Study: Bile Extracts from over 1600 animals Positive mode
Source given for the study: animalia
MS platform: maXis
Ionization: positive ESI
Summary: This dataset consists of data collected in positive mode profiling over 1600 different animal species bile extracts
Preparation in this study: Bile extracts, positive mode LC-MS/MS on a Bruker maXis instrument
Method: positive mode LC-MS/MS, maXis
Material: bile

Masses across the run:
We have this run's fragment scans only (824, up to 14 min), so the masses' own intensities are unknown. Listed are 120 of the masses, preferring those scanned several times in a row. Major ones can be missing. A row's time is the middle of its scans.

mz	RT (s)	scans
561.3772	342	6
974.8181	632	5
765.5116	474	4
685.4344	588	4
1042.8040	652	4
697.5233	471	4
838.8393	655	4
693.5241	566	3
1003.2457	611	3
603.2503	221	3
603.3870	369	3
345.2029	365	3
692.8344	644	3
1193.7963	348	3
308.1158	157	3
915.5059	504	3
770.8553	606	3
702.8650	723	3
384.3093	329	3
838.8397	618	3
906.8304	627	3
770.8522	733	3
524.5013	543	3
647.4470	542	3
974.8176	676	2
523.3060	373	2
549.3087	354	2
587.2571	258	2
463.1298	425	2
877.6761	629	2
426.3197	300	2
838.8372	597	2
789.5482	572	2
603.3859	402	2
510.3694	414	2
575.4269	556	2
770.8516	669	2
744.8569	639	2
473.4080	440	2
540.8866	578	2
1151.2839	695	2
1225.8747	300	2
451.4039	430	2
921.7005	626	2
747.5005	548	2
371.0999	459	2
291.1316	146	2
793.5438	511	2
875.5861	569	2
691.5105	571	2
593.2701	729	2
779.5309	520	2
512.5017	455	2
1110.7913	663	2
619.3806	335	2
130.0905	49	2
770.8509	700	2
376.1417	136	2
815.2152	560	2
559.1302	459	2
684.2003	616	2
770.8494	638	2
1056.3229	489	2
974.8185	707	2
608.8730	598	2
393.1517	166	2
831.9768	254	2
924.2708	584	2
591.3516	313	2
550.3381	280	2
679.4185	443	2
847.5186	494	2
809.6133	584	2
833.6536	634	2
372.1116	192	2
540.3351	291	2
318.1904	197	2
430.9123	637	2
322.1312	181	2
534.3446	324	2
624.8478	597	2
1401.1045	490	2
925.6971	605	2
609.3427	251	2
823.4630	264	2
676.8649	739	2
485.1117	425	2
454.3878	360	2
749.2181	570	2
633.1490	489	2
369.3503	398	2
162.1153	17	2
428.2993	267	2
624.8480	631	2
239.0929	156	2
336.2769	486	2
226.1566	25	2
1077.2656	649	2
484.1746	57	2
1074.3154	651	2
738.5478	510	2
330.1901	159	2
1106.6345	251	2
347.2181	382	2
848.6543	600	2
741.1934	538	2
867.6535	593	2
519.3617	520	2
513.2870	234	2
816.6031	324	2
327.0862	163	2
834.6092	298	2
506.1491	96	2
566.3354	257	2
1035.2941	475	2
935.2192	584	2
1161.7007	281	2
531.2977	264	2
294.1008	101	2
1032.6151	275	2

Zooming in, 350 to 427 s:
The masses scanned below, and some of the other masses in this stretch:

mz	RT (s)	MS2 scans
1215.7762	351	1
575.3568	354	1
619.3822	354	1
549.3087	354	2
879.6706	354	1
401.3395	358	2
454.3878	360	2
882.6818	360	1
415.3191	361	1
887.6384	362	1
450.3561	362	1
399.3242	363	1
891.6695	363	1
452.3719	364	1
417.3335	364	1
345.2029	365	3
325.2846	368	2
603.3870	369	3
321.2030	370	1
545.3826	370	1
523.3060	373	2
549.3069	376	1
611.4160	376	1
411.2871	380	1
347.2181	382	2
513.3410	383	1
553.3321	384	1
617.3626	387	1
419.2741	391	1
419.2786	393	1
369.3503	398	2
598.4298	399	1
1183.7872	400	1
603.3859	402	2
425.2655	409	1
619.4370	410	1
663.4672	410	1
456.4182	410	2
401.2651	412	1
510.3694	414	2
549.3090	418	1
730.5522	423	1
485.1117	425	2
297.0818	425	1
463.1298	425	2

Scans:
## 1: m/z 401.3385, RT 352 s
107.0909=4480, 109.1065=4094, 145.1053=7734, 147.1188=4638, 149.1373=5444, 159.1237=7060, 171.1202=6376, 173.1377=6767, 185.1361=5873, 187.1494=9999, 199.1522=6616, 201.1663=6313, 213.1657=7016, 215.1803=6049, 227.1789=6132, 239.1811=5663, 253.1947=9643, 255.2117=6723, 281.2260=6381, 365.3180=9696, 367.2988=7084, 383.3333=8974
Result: Ion formula C27H45O2+; adduct and structure open. Some main peaks are unassigned, so the spectrum may be mixed.

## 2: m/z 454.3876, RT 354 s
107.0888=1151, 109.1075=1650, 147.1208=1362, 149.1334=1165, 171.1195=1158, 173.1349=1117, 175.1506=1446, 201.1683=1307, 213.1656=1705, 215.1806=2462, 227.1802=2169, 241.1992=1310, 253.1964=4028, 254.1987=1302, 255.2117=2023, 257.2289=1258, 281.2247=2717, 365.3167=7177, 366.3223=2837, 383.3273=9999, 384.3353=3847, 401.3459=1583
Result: Fragments with one fitting formula: 149.1334 C11H17+. Formula: undetermined. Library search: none.

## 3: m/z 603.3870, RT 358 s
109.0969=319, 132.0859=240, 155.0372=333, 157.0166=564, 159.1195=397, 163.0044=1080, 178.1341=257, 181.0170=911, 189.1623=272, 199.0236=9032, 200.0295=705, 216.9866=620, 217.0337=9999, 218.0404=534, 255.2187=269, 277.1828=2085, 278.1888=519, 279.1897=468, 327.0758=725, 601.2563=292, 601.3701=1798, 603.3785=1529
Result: Ion C33H56NaO8+, likely [M+Na]+ of C33H56O8; structure open. Likely class: Steroids and steroid derivatives.
Peak formulas, by exact mass:
  217.0337 C8H9O7+
  199.0236 C8H7O6+

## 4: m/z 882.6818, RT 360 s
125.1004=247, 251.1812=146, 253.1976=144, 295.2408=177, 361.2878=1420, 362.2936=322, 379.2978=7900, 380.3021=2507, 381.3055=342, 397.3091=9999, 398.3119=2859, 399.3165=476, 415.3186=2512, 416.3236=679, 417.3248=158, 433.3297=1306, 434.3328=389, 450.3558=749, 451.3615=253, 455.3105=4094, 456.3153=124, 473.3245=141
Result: Ion C54H92NO8+, likely [2M+NH4]+ of C27H44O4; structure open. Likely class: Steroids and steroid derivatives. Another ion of the same compound would help confirm this.
Peak formulas, by exact mass:
  455.3105 C29H43O4+
  450.3558 C27H48NO4+
  433.3297 C27H45O4+
  415.3186 C27H43O3+
  397.3091 C27H41O2+
  379.2978 C27H39O+
  361.2878 C27H37+

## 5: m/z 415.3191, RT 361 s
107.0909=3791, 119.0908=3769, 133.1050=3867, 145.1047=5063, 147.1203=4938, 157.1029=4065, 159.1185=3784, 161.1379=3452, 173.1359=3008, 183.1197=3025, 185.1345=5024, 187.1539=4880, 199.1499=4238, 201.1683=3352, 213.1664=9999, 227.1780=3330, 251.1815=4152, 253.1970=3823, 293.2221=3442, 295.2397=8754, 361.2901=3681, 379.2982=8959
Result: Appears at about the same time as scan 4, and the two masses fit one molecule, C27H44O4, as [2M+NH4]+ there and [M+H-H2O]+ here. So this ion is probably C27H43O3+.

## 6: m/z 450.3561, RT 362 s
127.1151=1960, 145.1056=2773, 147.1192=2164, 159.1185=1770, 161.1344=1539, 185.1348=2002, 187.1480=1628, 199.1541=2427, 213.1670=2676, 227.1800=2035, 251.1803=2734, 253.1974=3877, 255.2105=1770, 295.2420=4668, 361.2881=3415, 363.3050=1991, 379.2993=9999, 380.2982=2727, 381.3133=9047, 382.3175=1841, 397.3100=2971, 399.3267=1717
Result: Comes out with scan 4, and the two masses fit one molecule, C27H44O4, as [2M+NH4]+ there and [M+NH4]+ here. The ion is then C27H48NO4+.

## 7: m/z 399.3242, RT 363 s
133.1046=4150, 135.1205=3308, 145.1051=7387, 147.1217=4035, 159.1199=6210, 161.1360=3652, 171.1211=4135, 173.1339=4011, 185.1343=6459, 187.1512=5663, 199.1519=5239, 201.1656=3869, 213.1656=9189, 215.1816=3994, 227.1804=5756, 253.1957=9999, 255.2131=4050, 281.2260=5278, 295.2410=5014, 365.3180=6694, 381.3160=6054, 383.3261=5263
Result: Ion formula C27H43O2+; adduct and structure open. This scan alone may not settle the call.

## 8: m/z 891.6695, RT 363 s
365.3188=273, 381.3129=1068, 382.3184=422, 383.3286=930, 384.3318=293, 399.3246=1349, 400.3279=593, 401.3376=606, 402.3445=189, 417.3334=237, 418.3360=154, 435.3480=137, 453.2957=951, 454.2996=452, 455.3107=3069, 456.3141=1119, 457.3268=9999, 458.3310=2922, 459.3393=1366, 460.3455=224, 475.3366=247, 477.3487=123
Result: Best ion formula, uncertain: C54H92NaO8+. Likely class: Steroids and steroid derivatives.
Peak formulas, by exact mass:
  459.3393 C27H48NaO4+

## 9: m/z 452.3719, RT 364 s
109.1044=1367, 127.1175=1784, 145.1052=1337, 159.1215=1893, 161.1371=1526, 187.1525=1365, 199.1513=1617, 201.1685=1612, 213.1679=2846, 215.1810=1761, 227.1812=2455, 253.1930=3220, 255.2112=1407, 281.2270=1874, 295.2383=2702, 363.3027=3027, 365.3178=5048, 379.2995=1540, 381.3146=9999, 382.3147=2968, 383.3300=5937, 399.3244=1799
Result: Ion C27H50NO4+, likely [M+NH4]+ of C27H46O4; structure open. Some main peaks are unassigned, so the spectrum may be mixed.

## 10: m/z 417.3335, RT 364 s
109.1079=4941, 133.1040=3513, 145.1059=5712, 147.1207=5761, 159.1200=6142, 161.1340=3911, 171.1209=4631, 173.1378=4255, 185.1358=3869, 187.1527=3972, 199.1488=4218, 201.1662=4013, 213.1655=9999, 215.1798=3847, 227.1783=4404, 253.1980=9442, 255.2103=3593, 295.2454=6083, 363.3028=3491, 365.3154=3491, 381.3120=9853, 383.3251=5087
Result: Ion formula C27H45O3+; adduct and structure open. Some main peaks are unassigned, so the spectrum may be mixed.

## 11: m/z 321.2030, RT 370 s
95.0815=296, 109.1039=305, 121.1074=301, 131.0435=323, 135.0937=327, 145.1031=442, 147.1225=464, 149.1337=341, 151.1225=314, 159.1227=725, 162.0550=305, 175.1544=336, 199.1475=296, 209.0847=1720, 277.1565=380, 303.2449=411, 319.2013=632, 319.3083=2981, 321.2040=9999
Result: Best ion formula, uncertain: C17H30NaO4+. This scan alone may not settle the call.

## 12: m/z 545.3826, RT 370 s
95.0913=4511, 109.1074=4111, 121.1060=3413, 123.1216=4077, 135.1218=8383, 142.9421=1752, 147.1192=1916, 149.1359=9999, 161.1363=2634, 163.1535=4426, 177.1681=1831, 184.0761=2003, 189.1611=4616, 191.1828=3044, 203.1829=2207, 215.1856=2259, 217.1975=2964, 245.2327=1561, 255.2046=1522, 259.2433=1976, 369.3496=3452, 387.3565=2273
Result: Best ion formula, uncertain: C33H53O6+. This scan alone may not settle the call. Some main peaks are unassigned, so the spectrum may be mixed.

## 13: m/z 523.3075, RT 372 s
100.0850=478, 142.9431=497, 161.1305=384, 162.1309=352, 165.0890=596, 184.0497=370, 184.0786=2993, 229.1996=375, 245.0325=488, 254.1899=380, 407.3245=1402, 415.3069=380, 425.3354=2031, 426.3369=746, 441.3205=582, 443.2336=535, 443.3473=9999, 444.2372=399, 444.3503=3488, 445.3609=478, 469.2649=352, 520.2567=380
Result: Best ion formula, uncertain: C27H48NaO6S+.
Peak formulas, by exact mass:
  443.3473 C27H48NaO3+ (SO3 lost)
  425.3354 C27H46NaO2+ (H2O4S lost)
  165.0890 C8H14NaO2+

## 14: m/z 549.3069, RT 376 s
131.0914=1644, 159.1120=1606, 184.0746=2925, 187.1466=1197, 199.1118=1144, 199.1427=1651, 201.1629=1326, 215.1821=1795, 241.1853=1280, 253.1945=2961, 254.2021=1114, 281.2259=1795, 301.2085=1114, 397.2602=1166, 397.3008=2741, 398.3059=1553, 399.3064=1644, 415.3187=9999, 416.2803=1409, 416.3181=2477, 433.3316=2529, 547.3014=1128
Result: Ion formula C27H49O9S+; adduct and structure open.

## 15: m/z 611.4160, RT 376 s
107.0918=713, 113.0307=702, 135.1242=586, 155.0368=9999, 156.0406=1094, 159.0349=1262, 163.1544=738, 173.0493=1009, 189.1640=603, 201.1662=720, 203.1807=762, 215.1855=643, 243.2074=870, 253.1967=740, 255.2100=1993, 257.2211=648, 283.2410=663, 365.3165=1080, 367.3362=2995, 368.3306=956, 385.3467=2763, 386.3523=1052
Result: Fragments with one fitting formula: 163.1544 C6H19N4O+. Formula: undetermined. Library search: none.

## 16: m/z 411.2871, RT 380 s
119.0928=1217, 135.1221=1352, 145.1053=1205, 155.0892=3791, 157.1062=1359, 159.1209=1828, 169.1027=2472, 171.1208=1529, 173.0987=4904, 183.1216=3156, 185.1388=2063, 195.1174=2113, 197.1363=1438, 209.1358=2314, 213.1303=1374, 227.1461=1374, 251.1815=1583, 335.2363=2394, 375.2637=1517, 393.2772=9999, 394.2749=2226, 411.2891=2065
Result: Best ion formula, uncertain: C27H39O3+. This scan alone may not settle the call. Some main peaks are unassigned, so the spectrum may be mixed.

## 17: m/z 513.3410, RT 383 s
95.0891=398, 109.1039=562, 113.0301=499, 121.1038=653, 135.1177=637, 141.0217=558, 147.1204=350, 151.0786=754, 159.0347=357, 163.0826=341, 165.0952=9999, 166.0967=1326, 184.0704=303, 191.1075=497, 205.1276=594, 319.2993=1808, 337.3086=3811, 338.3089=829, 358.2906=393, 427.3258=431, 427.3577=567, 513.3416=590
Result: Losses from the precursor: C6H8O6 to 337.3086. Fragments with one fitting formula: 135.1177 C10H15+. Formula: undetermined. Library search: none.

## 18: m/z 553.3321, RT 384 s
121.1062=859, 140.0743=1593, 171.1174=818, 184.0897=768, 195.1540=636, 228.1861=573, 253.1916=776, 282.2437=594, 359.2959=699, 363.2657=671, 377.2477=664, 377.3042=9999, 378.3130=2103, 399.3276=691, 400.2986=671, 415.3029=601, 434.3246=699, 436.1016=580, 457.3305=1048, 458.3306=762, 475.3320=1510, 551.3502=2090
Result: Tentatively lithocholoyl-3-O-(beta-glucuronate), CC(CCC(=O)O)C1CCC2C3CCC4CC(OC5OC(C(=O)O)C(O)C(O)C5O)CCC4(C)C3CCC12C or a related isomer (C30H48O9, [M+H]+). Another ion of the same compound would help confirm this.
Peak formulas, by exact mass:
  457.3305 C29H45O4+ (CH4O5 lost)
  415.3029 C23H43O6+
  399.3276 C27H43O2+
  377.3042 C24H41O3+
  359.2959 C24H39O2+
  171.1174 C13H15+

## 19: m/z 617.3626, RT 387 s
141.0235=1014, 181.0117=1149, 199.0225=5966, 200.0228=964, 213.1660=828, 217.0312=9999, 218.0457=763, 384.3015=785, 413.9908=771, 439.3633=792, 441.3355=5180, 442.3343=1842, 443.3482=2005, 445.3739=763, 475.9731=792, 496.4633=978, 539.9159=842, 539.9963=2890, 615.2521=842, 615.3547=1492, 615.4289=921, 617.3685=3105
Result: Ion C33H54NaO9+, likely [M+Na]+ of C33H54O9; structure open. This scan alone may not settle the call.
Peak formulas, by exact mass:
  617.3685 C33H54NaO9+ (precursor)
  217.0312 C6H10NaO7+

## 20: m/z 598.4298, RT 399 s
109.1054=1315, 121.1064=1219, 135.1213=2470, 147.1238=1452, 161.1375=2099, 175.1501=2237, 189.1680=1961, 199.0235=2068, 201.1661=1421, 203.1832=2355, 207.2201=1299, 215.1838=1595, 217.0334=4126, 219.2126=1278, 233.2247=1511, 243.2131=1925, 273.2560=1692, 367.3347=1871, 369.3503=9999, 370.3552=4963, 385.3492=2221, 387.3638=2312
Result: Best ion formula, uncertain: C33H60NO8+.
Peak formulas, by exact mass:
  387.3638 C27H47O+
  385.3492 C27H45O+
  369.3503 C27H45+
  273.2560 C20H33+
  233.2247 C17H29+
  217.0334 C8H9O7+
  199.0235 C8H7O6+

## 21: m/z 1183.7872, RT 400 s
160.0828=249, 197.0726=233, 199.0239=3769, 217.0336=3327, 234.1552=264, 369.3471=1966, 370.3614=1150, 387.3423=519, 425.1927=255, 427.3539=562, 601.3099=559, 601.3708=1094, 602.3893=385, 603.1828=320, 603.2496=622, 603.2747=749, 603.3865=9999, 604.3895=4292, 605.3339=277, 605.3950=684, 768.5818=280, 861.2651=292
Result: Ion formula C66H112NaO16+; adduct and structure open. Another ion of the same compound would help confirm this. Some main peaks are unassigned, so the spectrum may be mixed.

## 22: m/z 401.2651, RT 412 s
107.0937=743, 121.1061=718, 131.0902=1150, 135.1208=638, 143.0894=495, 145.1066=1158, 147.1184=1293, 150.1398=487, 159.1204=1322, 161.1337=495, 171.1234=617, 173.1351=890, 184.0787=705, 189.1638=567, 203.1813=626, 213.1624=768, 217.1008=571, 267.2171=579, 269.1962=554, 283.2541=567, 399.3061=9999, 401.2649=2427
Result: Best ion formula, uncertain: C23H38NaO4+. This scan alone may not settle the call. Some main peaks are unassigned, so the spectrum may be mixed.

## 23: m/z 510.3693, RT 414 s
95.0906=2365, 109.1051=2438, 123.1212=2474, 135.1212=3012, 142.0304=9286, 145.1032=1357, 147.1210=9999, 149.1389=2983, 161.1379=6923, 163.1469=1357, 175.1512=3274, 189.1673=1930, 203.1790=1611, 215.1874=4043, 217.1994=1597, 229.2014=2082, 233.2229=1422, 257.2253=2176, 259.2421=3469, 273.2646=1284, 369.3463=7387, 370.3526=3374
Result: Ion formula C29H53NO4P+; adduct and structure open. Some main peaks are unassigned, so the spectrum may be mixed.

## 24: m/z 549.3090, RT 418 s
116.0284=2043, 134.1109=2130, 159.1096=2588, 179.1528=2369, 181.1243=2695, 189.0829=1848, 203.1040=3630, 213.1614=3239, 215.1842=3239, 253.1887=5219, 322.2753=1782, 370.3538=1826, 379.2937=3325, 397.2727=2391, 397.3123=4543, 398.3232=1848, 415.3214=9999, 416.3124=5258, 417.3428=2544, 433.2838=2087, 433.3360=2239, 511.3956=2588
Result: Best ion formula, uncertain: C27H49O9S+.

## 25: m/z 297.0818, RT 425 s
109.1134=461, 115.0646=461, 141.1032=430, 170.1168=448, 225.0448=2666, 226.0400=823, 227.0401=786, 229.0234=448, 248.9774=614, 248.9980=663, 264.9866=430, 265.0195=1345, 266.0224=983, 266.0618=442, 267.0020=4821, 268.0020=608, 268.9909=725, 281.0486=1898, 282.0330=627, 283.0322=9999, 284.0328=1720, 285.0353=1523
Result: Likely siloxane background ion.

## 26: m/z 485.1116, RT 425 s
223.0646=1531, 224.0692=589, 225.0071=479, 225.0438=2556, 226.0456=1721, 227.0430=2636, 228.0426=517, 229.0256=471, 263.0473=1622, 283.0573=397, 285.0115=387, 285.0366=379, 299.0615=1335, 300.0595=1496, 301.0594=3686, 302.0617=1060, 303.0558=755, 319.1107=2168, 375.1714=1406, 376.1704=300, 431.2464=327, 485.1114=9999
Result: Likely siloxane background ion.

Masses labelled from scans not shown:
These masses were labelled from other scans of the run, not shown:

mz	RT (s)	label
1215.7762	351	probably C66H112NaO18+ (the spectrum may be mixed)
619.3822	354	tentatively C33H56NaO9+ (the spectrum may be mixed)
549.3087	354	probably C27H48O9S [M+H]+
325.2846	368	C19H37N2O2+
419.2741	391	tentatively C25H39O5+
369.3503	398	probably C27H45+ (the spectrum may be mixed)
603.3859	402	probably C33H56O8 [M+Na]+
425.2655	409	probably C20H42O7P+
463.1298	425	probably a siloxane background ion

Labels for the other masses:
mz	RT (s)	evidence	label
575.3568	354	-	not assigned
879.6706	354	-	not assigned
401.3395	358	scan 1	probably C27H45O2+ (the spectrum may be mixed)
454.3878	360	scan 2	not assigned
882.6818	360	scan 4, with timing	probably [2M+NH4]+ of the molecule that gives 450.3561 (C27H44O4)
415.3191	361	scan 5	probably C27H43O3+ (the spectrum may be mixed)
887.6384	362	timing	probably [2M+Na]+ of the molecule that gives 450.3561 (C27H44O4)
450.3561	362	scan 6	probably C27H44O4 [M+NH4]+ (the spectrum may be mixed)
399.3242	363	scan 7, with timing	probably [M+H-2H2O]+ of the molecule that gives 452.3719 (C27H46O4)
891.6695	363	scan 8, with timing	probably [2M+Na]+ of the molecule that gives 452.3719 (C27H46O4)
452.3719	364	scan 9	probably C27H46O4 [M+NH4]+ (the spectrum may be mixed)
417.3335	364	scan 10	probably C27H45O3+ (the spectrum may be mixed)
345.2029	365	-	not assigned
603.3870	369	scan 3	probably C33H56O8 [M+Na]+
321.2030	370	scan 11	tentatively C17H30NaO4+
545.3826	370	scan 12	tentatively C33H53O6+ (the spectrum may be mixed)
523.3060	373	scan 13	tentatively C27H48NaO6S+
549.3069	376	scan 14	probably C27H49O9S+
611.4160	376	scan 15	not assigned
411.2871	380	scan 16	tentatively C27H39O3+ (the spectrum may be mixed)
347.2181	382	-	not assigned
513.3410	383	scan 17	not assigned
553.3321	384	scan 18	tentatively lithocholoyl-3-O-(beta-glucuronate) or an isomer, C30H48O9 [M+H]+
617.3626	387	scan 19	probably C33H54O9 [M+Na]+
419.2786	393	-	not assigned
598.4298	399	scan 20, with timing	probably [M+NH4]+ of the molecule that gives 603.3859 (C33H56O8)
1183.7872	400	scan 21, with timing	probably [2M+Na]+ of the molecule that gives 603.3859 (C33H56O8)
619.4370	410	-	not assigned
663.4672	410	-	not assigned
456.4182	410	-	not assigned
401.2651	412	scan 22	tentatively C23H38NaO4+ (the spectrum may be mixed)
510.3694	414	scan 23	probably C29H53NO4P+ (the spectrum may be mixed)
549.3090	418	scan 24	tentatively C27H49O9S+
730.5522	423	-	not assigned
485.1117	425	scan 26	probably a siloxane background ion
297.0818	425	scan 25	probably a siloxane background ion

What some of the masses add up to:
- At 362 s, 3 masses probably come from one molecule, C27H44O4: 450.3561 [M+NH4]+, 887.6384 [2M+Na]+ and 882.6818 [2M+NH4]+.
- At 364 s, 3 masses probably come from one molecule, C27H46O4: 452.3719 [M+NH4]+, 399.3242 [M+H-2H2O]+ and 891.6695 [2M+Na]+.
- At 402 s, 3 masses probably come from one molecule, C33H56O8: 603.3859 [M+Na]+, 598.4298 [M+NH4]+ and 1183.7872 [2M+Na]+.